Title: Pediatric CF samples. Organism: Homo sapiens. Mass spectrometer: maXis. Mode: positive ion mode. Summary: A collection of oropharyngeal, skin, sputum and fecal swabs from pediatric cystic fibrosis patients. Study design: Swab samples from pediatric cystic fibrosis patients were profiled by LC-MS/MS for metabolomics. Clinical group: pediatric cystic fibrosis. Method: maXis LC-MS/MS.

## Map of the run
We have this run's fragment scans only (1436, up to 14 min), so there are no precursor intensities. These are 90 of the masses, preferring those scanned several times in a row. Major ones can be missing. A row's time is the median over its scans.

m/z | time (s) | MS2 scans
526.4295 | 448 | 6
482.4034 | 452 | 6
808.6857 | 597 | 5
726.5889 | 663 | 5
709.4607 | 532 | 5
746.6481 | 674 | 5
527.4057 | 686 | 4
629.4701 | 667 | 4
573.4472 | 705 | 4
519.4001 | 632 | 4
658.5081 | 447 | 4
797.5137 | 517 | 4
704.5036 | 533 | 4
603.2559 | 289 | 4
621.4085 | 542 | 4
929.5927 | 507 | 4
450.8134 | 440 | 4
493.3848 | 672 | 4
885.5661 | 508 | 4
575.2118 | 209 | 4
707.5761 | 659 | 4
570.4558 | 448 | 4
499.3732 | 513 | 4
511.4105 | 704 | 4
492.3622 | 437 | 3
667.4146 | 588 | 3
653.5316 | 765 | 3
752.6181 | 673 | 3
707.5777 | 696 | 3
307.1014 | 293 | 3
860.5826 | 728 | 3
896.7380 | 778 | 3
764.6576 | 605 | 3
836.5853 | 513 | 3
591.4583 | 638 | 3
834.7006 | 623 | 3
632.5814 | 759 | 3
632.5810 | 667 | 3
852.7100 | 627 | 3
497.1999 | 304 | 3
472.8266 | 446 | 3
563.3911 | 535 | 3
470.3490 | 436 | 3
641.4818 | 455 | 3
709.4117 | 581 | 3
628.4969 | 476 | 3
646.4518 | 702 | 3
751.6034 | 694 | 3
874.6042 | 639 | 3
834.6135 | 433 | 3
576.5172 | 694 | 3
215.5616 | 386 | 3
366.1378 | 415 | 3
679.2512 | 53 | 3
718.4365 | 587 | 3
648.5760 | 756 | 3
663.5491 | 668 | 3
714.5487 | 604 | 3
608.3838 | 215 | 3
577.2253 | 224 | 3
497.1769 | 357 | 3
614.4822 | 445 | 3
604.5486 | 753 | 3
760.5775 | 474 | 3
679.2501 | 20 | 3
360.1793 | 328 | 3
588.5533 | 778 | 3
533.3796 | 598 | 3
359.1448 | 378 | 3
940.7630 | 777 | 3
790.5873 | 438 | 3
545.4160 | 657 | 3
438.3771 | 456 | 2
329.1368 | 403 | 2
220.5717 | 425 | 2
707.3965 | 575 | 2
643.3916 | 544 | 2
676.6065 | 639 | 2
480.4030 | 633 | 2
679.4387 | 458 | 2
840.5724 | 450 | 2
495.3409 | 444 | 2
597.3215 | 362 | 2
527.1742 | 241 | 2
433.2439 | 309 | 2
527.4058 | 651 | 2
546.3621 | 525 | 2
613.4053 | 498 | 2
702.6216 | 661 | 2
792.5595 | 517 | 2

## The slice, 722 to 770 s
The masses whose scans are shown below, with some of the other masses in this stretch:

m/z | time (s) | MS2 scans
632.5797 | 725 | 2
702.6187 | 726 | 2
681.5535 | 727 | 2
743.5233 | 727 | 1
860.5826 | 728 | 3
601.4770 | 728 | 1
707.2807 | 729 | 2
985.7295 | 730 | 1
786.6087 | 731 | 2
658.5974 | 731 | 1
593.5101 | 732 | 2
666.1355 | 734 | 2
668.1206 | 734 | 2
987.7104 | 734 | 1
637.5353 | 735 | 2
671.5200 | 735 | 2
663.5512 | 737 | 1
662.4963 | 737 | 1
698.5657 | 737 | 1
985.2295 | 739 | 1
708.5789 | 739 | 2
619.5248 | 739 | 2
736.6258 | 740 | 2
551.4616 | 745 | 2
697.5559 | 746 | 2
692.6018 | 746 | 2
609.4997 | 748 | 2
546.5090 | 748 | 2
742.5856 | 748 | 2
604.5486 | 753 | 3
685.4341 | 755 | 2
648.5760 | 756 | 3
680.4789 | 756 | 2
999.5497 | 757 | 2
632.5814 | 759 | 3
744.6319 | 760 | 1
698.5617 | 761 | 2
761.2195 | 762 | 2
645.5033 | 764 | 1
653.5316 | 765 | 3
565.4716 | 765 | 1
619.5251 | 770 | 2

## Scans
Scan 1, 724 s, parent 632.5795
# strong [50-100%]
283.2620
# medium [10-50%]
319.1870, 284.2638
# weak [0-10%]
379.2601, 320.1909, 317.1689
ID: [M+NH4]+ of C37H74O6; a weak lead is CCCCCCCCCCCCCCCC(=O)OCCOCCOCCOCCOCCCCCCCCCCCCC or something close to it. Estimated probability 0.52. Class: Fatty Acyls.
Assigned peaks:
- 283.2620 C18H35O2+
Possible structures for C37H74O6 [M+NH4]+ (probability):
- CCCCCCCCCCCCCCCC(=O)OCCOCCOCCOCCOCCCCCCCCCCCCC (0.39)
- something else (0.61)

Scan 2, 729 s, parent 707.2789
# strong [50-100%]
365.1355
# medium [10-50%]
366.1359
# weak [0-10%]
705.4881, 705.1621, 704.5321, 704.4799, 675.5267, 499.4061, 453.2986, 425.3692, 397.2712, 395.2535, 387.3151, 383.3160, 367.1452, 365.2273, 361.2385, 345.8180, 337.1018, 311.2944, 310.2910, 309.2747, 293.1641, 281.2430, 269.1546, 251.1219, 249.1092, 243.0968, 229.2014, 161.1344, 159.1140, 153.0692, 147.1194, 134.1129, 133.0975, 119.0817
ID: Best ion formula, uncertain: C40H44NaO10+. This scan alone may not settle the call. Estimated probability 0.68.

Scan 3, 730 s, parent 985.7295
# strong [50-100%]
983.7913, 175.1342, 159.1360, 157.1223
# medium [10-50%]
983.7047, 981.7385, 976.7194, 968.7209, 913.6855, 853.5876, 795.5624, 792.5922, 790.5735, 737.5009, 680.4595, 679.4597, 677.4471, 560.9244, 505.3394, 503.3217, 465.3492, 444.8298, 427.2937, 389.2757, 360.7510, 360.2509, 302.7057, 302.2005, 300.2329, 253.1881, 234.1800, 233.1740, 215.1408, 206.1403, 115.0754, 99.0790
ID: Fragments with one fitting formula: 157.1223 C9H17O2+, 115.0754 C6H11O2+.

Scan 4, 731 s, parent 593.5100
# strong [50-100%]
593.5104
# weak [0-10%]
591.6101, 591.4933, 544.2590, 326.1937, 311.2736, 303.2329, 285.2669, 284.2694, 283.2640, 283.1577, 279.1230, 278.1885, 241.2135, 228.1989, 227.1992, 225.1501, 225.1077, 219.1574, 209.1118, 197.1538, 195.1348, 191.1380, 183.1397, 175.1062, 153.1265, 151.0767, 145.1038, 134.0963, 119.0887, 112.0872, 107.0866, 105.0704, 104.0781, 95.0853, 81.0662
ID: Best ion formula, uncertain: C35H70NaO5+. This ion alone may not settle the call.

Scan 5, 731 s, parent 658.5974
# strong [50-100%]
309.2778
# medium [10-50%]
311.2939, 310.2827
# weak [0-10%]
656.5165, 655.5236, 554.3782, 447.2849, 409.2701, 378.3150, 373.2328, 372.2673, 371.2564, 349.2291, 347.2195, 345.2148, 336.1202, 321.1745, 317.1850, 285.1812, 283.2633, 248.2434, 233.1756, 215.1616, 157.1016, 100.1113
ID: Best ion formula, uncertain: C39H80NO6+. Estimated probability 0.59.
Assigned peaks:
- 309.2778 C20H37O2+
- 311.2939 C20H39O2+
Possible structures for C39H76O6 [M+NH4]+ (probability):
- CCCCCCCCC=CCCCCCCCC(=O)OCCOCCOCCOCCOCCCCCCCCCCCCC (in silico) (0.15)
- something else (0.85)

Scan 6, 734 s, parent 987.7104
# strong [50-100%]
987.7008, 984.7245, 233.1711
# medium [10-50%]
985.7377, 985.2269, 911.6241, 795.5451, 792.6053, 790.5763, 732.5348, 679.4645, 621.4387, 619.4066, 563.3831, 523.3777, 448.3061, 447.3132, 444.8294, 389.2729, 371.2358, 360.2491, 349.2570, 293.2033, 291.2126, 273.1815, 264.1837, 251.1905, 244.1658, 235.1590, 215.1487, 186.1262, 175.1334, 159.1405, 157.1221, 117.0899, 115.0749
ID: Fragments with one fitting formula: 157.1221 C9H17O2+.

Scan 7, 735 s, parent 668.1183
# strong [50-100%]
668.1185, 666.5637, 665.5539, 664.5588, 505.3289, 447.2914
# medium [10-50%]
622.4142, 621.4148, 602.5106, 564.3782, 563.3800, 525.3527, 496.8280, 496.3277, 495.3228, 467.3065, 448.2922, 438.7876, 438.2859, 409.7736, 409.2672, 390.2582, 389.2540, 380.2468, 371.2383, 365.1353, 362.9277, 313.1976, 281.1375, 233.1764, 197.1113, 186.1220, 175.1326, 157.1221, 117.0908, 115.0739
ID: Fragments with one fitting formula: 157.1221 C9H17O2+, 117.0908 C6H13O2+.

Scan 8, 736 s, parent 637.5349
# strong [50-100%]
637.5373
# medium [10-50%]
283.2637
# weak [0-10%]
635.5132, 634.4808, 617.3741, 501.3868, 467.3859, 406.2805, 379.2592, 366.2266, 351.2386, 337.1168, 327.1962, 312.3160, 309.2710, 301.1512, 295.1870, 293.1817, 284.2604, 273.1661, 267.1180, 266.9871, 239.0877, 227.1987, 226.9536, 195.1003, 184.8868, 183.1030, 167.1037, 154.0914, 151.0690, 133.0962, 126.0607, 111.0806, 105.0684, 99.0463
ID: Best ion formula, uncertain: C39H73O6+. This scan alone may not settle the call.

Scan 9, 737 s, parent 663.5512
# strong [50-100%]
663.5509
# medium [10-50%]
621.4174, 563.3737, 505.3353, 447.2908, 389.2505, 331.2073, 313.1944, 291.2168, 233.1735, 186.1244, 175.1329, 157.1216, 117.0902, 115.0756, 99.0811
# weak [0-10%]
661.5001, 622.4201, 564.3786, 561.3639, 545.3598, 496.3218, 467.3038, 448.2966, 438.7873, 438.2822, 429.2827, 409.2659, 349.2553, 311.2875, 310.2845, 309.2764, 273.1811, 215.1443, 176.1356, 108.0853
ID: Best ion formula, uncertain: C41H75O6+. This scan alone may not settle the call.

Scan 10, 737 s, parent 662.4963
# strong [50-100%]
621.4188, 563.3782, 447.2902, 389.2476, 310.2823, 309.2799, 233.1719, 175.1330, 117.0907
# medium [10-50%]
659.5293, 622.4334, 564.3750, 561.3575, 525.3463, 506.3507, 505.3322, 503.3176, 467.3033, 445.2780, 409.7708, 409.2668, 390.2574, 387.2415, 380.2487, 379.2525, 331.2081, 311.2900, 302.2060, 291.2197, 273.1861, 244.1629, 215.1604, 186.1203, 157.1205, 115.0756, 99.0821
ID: Fragments with one fitting formula: 117.0907 C6H13O2+, 115.0756 C6H11O2+.

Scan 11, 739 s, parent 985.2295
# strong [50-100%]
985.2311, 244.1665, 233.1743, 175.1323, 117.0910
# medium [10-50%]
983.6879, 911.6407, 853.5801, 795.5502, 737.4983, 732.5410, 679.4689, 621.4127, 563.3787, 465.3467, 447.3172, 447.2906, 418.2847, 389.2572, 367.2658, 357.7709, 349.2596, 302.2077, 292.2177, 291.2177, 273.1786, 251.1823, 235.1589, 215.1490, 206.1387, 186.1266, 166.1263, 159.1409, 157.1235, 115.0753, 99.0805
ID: Fragments with one fitting formula: 117.0910 C6H13O2+, 115.0753 C6H11O2+, 99.0805 C6H11O+.

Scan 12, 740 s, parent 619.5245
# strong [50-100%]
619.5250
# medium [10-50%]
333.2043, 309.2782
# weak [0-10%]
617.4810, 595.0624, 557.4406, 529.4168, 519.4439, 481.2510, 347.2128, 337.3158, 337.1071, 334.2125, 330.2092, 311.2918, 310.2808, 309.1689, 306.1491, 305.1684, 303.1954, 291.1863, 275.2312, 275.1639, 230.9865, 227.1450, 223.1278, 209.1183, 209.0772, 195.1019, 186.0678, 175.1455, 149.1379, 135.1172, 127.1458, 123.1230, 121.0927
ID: Best ion formula, uncertain: C39H71O5+. This scan alone may not settle the call.

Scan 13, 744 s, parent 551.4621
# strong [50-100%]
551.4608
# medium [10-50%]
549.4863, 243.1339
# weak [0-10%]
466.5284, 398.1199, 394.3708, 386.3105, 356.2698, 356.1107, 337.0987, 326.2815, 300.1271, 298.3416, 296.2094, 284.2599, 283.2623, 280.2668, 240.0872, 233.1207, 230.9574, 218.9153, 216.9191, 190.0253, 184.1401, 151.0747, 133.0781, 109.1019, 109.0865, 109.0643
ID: Ion formula C32H64NaO5+; adduct and structure open. This ion alone may not settle the call.

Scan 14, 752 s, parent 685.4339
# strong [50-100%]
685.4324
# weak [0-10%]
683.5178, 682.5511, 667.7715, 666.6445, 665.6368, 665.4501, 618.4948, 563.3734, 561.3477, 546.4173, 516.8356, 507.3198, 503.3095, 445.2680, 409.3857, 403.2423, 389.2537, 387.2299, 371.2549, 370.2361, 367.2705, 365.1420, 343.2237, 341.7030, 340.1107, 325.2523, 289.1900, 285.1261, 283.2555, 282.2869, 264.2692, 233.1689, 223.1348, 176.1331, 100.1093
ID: Ion formula C42H63NaO4P+; adduct and structure open. This ion alone may not settle the call.

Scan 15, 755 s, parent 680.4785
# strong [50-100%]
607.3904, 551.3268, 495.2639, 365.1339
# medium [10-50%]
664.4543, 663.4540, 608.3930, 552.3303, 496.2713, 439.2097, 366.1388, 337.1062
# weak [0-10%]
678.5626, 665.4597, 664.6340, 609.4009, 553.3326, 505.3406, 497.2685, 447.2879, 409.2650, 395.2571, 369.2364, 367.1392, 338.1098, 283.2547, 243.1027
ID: Best ion formula, uncertain: C42H67NO4P+. Estimated probability 0.84. Class: Organic phosphoric acids and derivatives. This scan alone may not settle the call.
Assigned peaks:
- 495.2639 C30H40O4P+
- 496.2713 C30H41O4P+•
- 551.3268 C34H48O4P+
- 607.3904 C38H56O4P+ (C4H11N lost)
- 663.4540 C42H64O4P+ (NH3 lost)

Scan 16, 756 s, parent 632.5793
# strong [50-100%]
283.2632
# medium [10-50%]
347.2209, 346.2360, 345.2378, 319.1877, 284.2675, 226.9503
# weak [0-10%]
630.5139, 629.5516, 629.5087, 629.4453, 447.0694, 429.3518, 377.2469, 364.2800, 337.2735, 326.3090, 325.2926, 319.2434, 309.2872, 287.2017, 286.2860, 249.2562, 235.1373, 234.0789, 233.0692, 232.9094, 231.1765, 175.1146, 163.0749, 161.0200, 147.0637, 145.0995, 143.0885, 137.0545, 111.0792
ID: Ion formula C37H78NO6+; adduct and structure open. This scan alone may not settle the call.

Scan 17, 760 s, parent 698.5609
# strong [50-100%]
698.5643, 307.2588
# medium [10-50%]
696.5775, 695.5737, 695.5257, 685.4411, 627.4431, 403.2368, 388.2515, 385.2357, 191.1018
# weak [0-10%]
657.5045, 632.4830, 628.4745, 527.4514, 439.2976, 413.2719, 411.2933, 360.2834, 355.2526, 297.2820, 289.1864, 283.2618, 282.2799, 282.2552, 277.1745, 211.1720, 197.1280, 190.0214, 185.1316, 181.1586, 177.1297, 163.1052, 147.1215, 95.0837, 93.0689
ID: Fragments with one fitting formula: 93.0689 C7H9+.

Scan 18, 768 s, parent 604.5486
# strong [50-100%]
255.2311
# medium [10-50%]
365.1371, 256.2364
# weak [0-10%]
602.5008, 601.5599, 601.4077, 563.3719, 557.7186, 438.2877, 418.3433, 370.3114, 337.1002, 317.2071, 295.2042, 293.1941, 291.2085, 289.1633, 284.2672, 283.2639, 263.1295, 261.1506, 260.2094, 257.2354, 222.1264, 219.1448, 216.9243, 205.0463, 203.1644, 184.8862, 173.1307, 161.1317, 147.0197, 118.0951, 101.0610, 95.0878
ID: Best ion formula, uncertain: C35H74NO6+. Estimated probability 0.66.
Assigned peaks:
- 255.2311 C16H31O2+
Possible structures for C35H70O6 [M+NH4]+ (probability):
- CCCCCCCCCCCCCOCCOCCOCCOCCOC(=O)CCCCCCCCCCCCC (in silico) (0.17)
- something else (0.83)

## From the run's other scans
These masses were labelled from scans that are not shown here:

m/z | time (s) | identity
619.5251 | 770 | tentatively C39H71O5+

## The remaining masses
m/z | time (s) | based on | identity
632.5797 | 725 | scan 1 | tentatively CCCCCCCCCCCCCCCC(=O)OCCOCCOCCOCCOCCCCCCCCCCCCC or an isomer, C37H74O6 [M+NH4]+, usually a lab contaminant
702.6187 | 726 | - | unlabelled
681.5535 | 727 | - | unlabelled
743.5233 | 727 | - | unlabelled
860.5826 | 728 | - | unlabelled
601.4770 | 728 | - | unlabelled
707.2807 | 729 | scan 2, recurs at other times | tentatively C40H44NaO10+ (perhaps background, or a peak's tail)
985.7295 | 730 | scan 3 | unlabelled
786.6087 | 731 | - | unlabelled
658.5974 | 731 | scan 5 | tentatively C39H80NO6+
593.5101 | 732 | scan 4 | tentatively C35H70NaO5+
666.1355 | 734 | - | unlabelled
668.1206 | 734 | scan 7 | unlabelled
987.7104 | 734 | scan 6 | unlabelled
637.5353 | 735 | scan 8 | tentatively C39H73O6+
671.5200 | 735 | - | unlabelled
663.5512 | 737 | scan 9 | tentatively C41H75O6+
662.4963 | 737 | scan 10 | unlabelled
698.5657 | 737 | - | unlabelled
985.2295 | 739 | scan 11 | unlabelled
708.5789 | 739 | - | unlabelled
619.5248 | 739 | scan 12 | tentatively C39H71O5+
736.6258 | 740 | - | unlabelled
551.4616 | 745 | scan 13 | probably C32H64NaO5+
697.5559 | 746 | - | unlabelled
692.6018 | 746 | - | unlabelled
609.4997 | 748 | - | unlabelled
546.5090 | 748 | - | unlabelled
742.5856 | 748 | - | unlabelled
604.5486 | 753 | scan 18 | tentatively C35H74NO6+
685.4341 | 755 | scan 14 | probably C42H63NaO4P+
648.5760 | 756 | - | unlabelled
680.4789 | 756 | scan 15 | tentatively C42H67NO4P+
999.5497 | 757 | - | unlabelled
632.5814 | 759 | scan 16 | probably C37H78NO6+
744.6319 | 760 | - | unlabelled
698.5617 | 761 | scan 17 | unlabelled
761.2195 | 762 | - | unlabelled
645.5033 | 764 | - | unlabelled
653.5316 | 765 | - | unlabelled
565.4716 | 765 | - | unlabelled